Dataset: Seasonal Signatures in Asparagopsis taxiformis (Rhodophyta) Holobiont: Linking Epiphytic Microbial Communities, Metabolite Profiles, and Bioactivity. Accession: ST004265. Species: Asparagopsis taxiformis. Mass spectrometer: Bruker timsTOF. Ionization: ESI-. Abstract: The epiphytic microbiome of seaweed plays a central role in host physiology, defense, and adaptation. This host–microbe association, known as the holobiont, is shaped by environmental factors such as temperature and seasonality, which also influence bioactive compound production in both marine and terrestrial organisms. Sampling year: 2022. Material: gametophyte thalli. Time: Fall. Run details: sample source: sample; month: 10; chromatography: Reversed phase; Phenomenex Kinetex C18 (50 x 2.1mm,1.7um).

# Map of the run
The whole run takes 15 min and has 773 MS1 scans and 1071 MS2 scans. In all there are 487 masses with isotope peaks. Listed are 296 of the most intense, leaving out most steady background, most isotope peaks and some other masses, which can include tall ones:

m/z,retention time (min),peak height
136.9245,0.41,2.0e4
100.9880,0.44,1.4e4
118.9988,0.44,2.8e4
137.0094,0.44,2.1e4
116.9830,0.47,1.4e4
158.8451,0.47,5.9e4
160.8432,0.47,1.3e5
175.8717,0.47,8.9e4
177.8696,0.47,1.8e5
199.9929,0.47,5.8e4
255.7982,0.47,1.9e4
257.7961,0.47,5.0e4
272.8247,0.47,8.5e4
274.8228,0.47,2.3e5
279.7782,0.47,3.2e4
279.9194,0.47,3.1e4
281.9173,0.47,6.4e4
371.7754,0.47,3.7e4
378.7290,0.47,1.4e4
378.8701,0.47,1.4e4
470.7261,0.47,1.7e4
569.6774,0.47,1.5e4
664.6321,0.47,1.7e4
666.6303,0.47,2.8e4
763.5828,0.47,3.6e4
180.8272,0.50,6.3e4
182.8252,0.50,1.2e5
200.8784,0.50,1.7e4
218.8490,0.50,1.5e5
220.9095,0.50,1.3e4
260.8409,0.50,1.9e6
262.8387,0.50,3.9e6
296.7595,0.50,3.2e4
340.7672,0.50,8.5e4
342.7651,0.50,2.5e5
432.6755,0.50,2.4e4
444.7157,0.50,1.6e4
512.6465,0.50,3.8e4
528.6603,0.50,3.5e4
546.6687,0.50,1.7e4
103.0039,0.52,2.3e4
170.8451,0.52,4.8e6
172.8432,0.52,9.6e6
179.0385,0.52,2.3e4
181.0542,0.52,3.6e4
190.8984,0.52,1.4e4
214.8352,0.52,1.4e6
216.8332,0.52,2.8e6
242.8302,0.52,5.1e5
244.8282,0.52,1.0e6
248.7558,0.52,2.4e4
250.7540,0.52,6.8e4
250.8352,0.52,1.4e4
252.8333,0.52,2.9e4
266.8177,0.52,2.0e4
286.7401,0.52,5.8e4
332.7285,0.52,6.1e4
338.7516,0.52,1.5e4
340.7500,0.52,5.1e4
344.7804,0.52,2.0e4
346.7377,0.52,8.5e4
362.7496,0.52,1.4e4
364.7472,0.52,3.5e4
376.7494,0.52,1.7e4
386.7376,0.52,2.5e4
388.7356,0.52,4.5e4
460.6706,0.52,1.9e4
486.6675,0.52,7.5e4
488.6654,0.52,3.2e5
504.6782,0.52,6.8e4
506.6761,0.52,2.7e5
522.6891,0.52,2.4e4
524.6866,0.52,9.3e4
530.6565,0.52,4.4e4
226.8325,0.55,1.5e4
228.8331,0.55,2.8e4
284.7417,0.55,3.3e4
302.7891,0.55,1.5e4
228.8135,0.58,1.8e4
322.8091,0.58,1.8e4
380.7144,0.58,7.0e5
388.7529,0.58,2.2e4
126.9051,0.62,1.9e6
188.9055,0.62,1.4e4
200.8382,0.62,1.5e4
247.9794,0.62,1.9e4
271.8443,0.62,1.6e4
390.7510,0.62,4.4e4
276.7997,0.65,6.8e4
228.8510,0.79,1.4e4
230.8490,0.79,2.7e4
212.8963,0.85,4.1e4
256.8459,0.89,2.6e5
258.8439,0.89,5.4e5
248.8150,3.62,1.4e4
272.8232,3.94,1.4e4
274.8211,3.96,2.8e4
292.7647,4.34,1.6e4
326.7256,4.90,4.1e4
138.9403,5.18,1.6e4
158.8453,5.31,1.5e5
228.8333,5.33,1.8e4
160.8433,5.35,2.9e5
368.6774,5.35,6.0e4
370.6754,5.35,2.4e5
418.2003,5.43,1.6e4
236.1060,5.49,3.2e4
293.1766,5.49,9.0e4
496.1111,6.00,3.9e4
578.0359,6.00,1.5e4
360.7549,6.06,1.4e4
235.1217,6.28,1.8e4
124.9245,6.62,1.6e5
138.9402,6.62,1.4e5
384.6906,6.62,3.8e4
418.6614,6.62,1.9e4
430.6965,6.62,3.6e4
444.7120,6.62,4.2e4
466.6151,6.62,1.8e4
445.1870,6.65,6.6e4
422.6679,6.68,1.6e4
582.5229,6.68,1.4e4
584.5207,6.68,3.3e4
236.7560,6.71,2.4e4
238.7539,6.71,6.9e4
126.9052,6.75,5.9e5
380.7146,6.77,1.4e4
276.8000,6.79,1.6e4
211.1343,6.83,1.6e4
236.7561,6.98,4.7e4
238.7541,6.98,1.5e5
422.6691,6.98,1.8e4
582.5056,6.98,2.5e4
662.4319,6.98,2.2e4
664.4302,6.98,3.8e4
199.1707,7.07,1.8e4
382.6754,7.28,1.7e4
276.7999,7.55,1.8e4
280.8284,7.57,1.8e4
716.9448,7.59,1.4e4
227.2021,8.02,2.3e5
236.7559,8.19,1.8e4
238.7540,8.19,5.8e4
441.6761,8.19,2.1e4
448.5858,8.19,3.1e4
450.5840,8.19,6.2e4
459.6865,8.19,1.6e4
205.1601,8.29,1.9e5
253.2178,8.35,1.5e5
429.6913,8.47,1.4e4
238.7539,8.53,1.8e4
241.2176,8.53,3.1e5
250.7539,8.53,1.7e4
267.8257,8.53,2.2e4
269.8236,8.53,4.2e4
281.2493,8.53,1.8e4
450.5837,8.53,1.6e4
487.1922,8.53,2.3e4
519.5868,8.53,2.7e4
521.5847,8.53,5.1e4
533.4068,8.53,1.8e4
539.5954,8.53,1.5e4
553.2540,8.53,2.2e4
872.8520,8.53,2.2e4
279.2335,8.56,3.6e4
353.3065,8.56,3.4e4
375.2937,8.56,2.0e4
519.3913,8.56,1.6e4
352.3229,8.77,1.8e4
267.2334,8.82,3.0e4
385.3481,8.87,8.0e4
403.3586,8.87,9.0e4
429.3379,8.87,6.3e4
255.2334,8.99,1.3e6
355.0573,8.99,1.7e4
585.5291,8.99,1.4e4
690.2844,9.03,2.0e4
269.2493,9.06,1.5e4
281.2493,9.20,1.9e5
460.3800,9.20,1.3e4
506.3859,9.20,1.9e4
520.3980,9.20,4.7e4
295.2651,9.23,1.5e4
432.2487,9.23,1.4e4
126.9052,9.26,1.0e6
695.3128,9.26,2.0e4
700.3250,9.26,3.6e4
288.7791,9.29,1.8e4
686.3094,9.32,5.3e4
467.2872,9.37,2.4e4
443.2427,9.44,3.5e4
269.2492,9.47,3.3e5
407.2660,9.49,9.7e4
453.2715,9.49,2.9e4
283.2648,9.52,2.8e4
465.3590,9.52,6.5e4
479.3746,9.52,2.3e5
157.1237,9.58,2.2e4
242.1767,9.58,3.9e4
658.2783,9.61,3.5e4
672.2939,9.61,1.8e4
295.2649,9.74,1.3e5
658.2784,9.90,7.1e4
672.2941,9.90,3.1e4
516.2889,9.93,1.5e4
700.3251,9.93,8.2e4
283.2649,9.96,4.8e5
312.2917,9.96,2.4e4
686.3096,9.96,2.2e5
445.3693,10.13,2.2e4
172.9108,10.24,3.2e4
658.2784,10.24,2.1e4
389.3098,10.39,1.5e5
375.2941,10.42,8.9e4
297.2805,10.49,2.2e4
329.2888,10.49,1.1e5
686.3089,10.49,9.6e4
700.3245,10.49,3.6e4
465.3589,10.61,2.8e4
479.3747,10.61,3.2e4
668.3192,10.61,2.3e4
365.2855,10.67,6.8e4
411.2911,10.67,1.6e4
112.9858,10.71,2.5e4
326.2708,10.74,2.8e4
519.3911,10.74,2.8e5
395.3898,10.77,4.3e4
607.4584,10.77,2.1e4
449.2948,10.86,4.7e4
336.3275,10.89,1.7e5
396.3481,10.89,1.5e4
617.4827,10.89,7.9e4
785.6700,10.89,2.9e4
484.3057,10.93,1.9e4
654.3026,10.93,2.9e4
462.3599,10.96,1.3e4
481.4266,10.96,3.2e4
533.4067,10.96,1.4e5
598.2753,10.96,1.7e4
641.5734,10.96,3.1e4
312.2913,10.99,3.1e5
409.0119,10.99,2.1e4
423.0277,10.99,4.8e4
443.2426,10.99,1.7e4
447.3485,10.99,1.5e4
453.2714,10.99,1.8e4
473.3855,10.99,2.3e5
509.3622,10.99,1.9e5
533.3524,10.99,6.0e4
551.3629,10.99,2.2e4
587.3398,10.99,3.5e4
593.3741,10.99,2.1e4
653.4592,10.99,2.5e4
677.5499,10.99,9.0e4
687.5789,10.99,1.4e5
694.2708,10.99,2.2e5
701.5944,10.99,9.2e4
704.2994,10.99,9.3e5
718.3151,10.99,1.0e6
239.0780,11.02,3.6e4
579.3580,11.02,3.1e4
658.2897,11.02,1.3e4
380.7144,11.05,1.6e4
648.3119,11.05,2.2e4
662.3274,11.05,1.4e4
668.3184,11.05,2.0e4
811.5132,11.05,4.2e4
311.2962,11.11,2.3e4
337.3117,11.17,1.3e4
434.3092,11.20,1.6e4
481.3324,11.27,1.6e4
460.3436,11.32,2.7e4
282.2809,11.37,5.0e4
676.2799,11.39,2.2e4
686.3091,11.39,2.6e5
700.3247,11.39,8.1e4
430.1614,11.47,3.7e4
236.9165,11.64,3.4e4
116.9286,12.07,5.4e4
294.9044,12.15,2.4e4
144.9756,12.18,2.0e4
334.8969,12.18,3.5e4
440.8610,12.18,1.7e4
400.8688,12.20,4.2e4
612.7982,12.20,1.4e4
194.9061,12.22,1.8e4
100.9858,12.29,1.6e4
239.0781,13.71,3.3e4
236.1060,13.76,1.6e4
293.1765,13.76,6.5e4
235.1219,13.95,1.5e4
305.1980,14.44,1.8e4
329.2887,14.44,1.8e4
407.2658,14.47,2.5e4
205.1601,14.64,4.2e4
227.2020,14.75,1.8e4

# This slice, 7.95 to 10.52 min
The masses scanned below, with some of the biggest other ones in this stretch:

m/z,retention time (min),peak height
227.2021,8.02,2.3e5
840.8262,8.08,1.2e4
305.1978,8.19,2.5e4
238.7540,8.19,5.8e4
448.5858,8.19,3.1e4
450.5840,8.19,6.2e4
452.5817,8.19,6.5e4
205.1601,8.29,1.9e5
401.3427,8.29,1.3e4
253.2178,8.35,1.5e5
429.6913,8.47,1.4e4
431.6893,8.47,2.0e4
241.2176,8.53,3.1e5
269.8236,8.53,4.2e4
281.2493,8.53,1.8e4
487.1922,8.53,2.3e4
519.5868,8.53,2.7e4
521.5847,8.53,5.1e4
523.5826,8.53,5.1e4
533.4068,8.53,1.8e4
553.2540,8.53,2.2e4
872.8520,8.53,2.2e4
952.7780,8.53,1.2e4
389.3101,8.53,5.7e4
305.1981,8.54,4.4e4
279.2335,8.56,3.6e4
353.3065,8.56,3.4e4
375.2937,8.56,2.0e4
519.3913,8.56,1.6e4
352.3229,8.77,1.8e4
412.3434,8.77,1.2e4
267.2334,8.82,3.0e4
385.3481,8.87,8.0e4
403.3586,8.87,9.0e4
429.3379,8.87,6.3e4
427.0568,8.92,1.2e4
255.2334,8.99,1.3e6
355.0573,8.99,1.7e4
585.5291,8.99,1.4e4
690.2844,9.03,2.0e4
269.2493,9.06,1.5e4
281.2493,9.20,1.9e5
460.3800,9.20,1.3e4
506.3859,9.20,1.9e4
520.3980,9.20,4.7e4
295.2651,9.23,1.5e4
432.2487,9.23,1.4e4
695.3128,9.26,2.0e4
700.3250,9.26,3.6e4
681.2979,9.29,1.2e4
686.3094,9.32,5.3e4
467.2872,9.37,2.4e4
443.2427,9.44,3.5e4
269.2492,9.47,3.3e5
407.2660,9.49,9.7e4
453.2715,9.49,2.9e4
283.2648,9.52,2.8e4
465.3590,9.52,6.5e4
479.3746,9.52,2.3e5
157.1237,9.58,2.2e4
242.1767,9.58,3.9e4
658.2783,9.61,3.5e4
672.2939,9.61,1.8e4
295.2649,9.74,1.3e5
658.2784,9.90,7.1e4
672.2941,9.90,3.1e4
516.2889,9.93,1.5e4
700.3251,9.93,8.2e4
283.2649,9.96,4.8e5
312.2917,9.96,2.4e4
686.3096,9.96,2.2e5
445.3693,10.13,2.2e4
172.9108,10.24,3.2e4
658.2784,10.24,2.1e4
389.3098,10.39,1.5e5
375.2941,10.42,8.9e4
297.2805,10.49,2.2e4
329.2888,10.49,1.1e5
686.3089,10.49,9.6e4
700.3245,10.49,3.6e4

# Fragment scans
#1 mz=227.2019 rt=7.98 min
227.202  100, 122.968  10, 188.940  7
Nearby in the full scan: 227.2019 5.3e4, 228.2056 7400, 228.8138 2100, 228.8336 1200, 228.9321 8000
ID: Best ion formula, uncertain: C14H27O2-.

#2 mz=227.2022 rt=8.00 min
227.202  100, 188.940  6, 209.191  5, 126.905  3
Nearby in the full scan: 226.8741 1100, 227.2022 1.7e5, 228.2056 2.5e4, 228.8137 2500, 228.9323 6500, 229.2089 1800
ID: Ion formula C14H27O2-; adduct and structure open. A better scan would help confirm this.

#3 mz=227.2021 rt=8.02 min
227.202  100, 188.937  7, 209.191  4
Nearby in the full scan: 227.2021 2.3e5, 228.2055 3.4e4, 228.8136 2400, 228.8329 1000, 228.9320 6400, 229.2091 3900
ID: Ion C14H27O2-, likely [M-H]- of C14H28O2; structure open.

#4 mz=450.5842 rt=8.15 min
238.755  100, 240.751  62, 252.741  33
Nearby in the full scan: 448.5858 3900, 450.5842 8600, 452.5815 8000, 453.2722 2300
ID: Reads as inorganic or metal-containing ion. A better scan would help confirm this. Estimated probability 0.78.

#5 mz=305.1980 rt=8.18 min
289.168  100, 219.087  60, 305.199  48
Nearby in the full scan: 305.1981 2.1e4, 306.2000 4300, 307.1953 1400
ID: Best ion formula, uncertain: C15H29O6-. A better scan would help confirm this.

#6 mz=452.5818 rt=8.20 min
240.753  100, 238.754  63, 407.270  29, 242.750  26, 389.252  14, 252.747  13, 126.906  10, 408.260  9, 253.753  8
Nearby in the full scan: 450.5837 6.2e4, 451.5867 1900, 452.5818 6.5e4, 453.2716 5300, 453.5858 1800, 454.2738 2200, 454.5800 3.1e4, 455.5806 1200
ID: Reads as inorganic or metal-containing ion. Estimated probability 0.80.

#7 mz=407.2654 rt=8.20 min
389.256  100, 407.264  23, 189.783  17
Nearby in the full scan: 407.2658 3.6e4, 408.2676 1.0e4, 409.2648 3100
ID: Best ion formula, uncertain: C20H39O8-. A better scan would help confirm this. Estimated probability 0.80.
Fragment ions:
  389.256 C20H37O7- loss of H2O
  407.264 C20H39O8- precursor

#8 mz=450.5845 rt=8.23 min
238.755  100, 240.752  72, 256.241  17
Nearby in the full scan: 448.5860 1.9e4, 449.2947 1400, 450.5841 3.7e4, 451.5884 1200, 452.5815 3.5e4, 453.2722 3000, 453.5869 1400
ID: Reads as inorganic or metal-containing ion. A better scan would help confirm this. Estimated probability 0.78.

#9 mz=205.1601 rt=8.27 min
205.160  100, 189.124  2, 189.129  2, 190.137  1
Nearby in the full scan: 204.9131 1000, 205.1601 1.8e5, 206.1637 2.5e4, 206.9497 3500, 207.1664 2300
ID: Ion C14H21O-, likely [M-H]- of C14H22O; structure open. Estimated probability 0.98. Class: Benzene and substituted derivatives.
Ranked candidates for C14H22O [M-H]-:
  2,4-di-tert-Butylphenol, CC(C)(C)c1ccc(O)c(C(C)(C)C)c1, p=33%
  2,6-Di-tert-butylphenol, CC(C)(C)c1cccc(C(C)(C)C)c1O, p=19%
  2,5-Di-tert-butylphenol, CC(C)(C)c1ccc(C(C)(C)C)c(O)c1, p=16%
  3,5-Di-tert-butylphenol, CC(C)(C)c1cc(O)cc(C(C)(C)C)c1, p=8%
  3,4-ditert-butylphenol, CC(C)(C)c1ccc(O)cc1C(C)(C)C, p=4%
  something else, p=20%
Fragment ions:
  189.129 C13H17O- loss of CH4
  190.137 C13H18O-•
  205.160 C14H21O- precursor

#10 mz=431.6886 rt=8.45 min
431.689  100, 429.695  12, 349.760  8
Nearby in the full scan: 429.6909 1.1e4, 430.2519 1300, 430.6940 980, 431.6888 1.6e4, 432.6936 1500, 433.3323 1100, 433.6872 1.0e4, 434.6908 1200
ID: Reads as inorganic or metal-containing ion. A better scan would help confirm this. Estimated probability 0.78.

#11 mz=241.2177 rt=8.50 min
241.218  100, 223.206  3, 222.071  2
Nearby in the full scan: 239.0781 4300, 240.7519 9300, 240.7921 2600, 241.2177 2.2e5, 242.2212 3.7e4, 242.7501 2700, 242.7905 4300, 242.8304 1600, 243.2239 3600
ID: Ion C15H29O2-, likely [M-H]- of C15H30O2; structure open. Estimated probability 0.77.
Ranked candidates for C15H30O2 [M-H]-:
  Pentadecanoic acid, CCCCCCCCCCCCCCC(=O)O, p=12%
  7,11-dimethyltridecanoic acid, CCC(C)CCCC(C)CCCCCC(=O)O, p=8%
  8,12-dimethyltridecanoic acid, CC(C)CCCC(C)CCCCCCC(=O)O, p=7%
  something else, p=73%
Fragment ions:
  223.206 C15H27O- loss of H2O
  241.218 C15H29O2- precursor

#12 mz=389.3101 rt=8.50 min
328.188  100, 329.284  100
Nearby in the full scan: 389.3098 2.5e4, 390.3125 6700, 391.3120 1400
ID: Best ion formula, uncertain: C22H45O3S-. This ion alone may not settle the call. Some main peaks are unassigned, so the spectrum may be mixed.

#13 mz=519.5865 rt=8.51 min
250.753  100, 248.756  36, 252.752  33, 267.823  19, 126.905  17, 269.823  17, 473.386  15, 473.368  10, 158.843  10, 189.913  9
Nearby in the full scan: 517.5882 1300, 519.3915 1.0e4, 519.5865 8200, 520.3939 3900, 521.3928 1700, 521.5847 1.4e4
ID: Reads as inorganic or metal-containing ion. Estimated probability 0.80. The spectrum may be mixed.

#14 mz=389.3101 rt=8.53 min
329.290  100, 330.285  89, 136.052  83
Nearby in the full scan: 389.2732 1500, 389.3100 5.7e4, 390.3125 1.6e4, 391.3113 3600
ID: Best ion formula, uncertain: C22H45O3S-. This ion alone may not settle the call.

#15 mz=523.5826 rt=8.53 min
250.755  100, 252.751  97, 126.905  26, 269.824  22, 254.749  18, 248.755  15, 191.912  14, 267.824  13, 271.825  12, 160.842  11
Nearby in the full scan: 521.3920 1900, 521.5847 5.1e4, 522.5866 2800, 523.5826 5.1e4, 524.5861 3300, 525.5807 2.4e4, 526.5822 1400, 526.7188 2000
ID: Reads as inorganic or metal-containing ion. Estimated probability 0.80.

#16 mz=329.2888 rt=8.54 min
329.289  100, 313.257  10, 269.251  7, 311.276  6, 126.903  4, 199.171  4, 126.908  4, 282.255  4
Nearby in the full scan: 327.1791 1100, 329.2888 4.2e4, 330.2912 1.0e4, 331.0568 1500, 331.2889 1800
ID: Best ion formula, uncertain: C20H41OS-. A better scan would help confirm this.

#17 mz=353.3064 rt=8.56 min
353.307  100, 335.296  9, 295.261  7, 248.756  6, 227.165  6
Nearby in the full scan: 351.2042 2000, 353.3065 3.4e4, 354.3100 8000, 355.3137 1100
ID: Ion C22H41O3-, likely [M-H]- of C22H42O3; structure open. Estimated probability 0.74.
Ranked candidates for C22H42O3 [M-H]-:
  18-[(2R,3S)-3-ethyloxiran-2-yl]octadecanoic acid, CCC1OC1CCCCCCCCCCCCCCCCCC(=O)O, p=37%
  12-(3-octyloxiran-2-yl)dodecanoic acid, CCCCCCCCC1OC1CCCCCCCCCCCC(=O)O, p=6%
  14-oxodocosanoic acid, CCCCCCCCC(=O)CCCCCCCCCCCCC(=O)O, p=3%
  something else, p=54%
Fragment ions:
  227.165 C13H23O3-
  335.296 C22H39O2- loss of H2O
  353.307 C22H41O3- precursor

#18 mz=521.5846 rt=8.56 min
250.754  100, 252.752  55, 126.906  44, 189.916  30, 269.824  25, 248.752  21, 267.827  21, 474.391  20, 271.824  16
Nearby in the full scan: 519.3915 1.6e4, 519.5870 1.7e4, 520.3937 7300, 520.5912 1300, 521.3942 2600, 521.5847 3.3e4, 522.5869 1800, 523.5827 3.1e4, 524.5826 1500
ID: Reads as inorganic or metal-containing ion. Estimated probability 0.80.

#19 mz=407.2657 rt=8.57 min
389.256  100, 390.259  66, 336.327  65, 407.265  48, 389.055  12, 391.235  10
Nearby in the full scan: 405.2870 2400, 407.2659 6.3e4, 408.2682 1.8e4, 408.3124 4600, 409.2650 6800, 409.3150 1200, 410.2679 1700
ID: Best ion formula, uncertain: C20H39O8-. A better scan would help confirm this.

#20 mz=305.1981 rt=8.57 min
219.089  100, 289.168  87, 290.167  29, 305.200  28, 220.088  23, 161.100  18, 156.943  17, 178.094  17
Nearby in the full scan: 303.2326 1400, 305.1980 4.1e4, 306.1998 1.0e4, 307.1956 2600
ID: Best ion formula, uncertain: C15H29O6-. A better scan would help confirm this.

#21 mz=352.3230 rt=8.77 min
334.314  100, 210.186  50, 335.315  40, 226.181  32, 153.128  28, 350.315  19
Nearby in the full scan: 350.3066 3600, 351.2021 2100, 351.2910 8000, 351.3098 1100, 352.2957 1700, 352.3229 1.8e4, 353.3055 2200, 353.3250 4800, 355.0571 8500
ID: Ion formula C22H42NO2-; adduct and structure open. A better scan would help confirm this.

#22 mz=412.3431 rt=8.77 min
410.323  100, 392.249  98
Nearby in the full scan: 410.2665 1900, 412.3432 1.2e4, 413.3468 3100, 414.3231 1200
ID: Best ion formula, uncertain: C24H46NO4-. This ion alone may not settle the call. Some main peaks are unassigned, so the spectrum may be mixed.

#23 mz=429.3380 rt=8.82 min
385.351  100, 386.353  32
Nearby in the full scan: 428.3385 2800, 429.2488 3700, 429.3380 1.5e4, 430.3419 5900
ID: Ion formula C28H45O3-; adduct and structure open. A better scan would help confirm this.

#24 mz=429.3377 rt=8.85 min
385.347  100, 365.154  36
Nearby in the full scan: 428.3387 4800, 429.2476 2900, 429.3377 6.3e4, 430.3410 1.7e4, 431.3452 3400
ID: Ion formula C28H45O3-; adduct and structure open. A better scan would help confirm this. Estimated probability 0.95.
Ranked candidates for C28H46O3 [M-H]-:
  3beta-Hydroxy-5alpha-cholest-7-ene-4alpha-carboxylate, CC(C)CCCC(C)C1CCC2C3=CCC4C(C(=O)O)C(O)CCC4(C)C3CCC21C, p=22%
  CC(C)CCCC(C)C1CCC2C3CCC4CC(=O)CC(C(=O)O)C4(C)C3CCC12C, p=3%
  something else, p=75%
Fragment ions:
  385.347 C27H45O- loss of CO2

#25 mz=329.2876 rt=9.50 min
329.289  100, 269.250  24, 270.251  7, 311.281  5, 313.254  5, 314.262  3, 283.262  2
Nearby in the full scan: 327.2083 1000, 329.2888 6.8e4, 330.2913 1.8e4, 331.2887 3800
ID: Best ion formula, uncertain: C19H38NO3-. What was isolated is the M+1 isotope of that ion.

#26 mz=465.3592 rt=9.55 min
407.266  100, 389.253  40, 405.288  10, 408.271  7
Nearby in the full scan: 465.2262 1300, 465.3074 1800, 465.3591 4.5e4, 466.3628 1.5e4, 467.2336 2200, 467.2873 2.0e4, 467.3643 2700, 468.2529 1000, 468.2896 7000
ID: Ion formula C28H49O5-; adduct and structure open. This ion alone may not settle the call. Some main peaks are unassigned, so the spectrum may be mixed.

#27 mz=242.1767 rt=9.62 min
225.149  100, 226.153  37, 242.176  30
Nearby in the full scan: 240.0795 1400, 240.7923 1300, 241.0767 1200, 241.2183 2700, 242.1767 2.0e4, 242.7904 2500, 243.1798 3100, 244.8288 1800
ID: Ion C13H24NO3-, likely [M-H]- of C13H25NO3; structure open. A better scan would help confirm this. Estimated probability 0.93.
Ranked candidates for C13H25NO3 [M-H]-:
  13-amino-13-oxotridecanoic acid, NC(=O)CCCCCCCCCCCC(=O)O (in silico), p=13%
  2-amino-4-oxotridecanoic acid, CCCCCCCCCC(=O)CC(N)C(=O)O, p=3%
  something else, p=84%
Fragment ions:
  225.149 C13H21O3- loss of NH3
  242.176 C13H24NO3- precursor

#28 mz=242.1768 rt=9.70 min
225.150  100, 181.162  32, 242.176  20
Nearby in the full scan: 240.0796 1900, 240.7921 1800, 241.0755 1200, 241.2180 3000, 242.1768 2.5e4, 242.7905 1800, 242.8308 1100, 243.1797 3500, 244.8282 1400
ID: Ion C13H24NO3-, likely [M-H]- of C13H25NO3; structure open. Estimated probability 0.99. Class: Fatty Acyls.
Ranked candidates for C13H25NO3 [M-H]-:
  13-amino-13-oxotridecanoic acid, NC(=O)CCCCCCCCCCCC(=O)O (in silico), p=17%
  something else, p=83%
Fragment ions:
  225.150 C13H21O3- loss of NH3
  242.176 C13H24NO3- precursor

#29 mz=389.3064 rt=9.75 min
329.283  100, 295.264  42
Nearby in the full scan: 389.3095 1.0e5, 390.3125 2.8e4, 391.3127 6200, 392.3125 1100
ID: Ion formula C25H41O3-; adduct and structure open. A better scan would help confirm this.

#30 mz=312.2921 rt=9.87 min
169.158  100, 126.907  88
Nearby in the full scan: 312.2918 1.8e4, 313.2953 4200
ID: Best ion formula, uncertain: C19H38NO2-. A better scan would help confirm this. Some main peaks are unassigned, so the spectrum may be mixed.

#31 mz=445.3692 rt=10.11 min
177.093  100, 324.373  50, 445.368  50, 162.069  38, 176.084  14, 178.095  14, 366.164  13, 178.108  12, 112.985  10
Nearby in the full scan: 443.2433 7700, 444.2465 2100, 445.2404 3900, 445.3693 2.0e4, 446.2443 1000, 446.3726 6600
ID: Ion C29H49O3-, likely [M-H]- of C29H50O3; structure open. A better scan would help confirm this. Estimated probability 0.77.
Ranked candidates for C29H50O3 [M-H]-:
  Tocopherylquinone, CC1=C(C)C(=O)C(CCC(C)(O)CCCC(C)CCCC(C)CCCC(C)C)=C(C)C1=O, p=39%
  CC1=C(C)C2(O)OC(C)(CCCC(C)CCCC(C)CCCC(C)C)CCC2=C(C)C1=O, p=4%
  CCCCCCCCCCCCCCCCC(C)(O)CCC1=C(C)C(=O)C(C)=C(C)C1=O, p=4%
  something else, p=53%
Fragment ions:
  162.069 C10H10O2-•
  176.084 C11H12O2-•
  177.093 C11H13O2-
  445.368 C29H49O3- precursor

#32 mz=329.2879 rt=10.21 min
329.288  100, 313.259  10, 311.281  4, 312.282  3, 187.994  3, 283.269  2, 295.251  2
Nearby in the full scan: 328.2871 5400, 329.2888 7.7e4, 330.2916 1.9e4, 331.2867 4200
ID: Best ion formula, uncertain: C20H41OS-. A better scan would help confirm this.

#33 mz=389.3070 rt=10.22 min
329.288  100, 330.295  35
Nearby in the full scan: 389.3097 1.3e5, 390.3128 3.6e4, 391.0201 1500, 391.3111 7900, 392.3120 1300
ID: Ion formula C25H41O3-; adduct and structure open. A better scan would help confirm this.

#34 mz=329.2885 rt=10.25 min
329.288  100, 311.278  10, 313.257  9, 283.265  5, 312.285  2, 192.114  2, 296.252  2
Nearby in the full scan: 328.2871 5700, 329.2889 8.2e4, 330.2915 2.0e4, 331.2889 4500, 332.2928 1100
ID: Best ion formula, uncertain: C20H41OS-. A better scan would help confirm this. Estimated probability 0.70.
Fragment ions:
  311.278 C20H39S- loss of H2O
  313.257 C19H37OS- loss of CH4
  329.288 C20H41OS- precursor

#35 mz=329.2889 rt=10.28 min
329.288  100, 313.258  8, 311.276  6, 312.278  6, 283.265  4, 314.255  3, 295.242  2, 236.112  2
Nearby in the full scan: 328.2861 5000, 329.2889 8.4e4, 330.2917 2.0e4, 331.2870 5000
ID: Best ion formula, uncertain: C20H41OS-. A better scan would help confirm this.

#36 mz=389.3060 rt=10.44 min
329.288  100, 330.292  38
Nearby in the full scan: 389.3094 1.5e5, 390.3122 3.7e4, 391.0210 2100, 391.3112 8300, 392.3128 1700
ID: Best ion formula, uncertain: C25H41O3-. A better scan would help confirm this. Some main peaks are unassigned, so the spectrum may be mixed.

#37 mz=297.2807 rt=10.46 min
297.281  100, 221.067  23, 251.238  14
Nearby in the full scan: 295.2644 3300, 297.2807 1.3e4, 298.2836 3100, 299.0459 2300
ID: Ion formula C19H37O2-; adduct and structure open. A better scan would help confirm this.

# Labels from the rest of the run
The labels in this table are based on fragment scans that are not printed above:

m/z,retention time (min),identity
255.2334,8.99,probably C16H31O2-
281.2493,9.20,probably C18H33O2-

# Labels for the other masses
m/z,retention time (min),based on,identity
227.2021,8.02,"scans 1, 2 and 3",probably C14H28O2 [M-H]-
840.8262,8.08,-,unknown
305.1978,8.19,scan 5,tentatively C15H29O6-
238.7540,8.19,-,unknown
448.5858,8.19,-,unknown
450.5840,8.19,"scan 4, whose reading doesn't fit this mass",unknown
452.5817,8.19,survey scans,probably an isotope peak of 450.5840
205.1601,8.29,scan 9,probably C14H22O [M-H]-
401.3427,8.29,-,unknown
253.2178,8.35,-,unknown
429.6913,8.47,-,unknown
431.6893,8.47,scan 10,probably an inorganic or metal-containing ion
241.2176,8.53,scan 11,probably C15H30O2 [M-H]-
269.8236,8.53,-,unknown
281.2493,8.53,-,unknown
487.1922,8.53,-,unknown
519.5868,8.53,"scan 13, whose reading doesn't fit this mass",unknown
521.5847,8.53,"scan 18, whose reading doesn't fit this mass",unknown
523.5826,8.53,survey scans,probably an isotope peak of 521.5847
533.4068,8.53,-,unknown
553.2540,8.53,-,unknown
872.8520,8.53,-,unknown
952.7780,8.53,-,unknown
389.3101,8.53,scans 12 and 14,tentatively C22H45O3S- (the spectrum may be mixed)
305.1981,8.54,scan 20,tentatively C15H29O6-
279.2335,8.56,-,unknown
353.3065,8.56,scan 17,probably C22H42O3 [M-H]-
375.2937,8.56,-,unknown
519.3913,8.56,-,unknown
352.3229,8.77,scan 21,probably C22H42NO2-
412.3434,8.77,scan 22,tentatively C24H46NO4- (the spectrum may be mixed)
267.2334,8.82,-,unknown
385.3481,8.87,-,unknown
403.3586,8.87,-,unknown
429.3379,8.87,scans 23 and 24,probably C28H45O3-
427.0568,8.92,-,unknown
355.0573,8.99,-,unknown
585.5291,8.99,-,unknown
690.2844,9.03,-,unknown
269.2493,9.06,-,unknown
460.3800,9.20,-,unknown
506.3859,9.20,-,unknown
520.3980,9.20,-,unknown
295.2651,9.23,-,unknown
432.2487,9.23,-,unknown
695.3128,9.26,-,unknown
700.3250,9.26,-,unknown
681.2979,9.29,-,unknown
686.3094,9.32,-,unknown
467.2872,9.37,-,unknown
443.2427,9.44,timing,probably [M+Cl]- of the molecule that gives 407.2660 (tentatively C20H40O8)
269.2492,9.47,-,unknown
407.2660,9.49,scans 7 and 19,"tentatively C20H39O8-, which with 453.2715 and 443.2427 fits [M-H]- of C20H40O8"
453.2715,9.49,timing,probably [M+HCOO]- of the molecule that gives 407.2660 (tentatively C20H40O8)
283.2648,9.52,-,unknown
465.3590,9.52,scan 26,probably C28H49O5- (the spectrum may be mixed)
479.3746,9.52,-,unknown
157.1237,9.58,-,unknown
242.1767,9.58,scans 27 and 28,probably C13H25NO3 [M-H]-
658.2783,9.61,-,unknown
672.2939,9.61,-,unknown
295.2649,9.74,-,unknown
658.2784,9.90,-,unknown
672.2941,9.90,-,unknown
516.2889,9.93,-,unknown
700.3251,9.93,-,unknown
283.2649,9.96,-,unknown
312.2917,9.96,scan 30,tentatively C19H38NO2- (the spectrum may be mixed)
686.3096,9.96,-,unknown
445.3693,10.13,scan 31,probably C29H50O3 [M-H]-
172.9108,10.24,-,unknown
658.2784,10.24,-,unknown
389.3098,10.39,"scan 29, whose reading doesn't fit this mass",unknown
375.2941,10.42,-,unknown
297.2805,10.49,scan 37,probably C19H37O2-
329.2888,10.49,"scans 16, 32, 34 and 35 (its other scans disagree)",tentatively C20H41OS-
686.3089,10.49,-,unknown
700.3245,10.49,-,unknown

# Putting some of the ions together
- At 9.49 min, 3 masses probably come from one molecule, C20H40O8: 407.2660 [M-H]-, 453.2715 [M+HCOO]- and 443.2427 [M+Cl]-.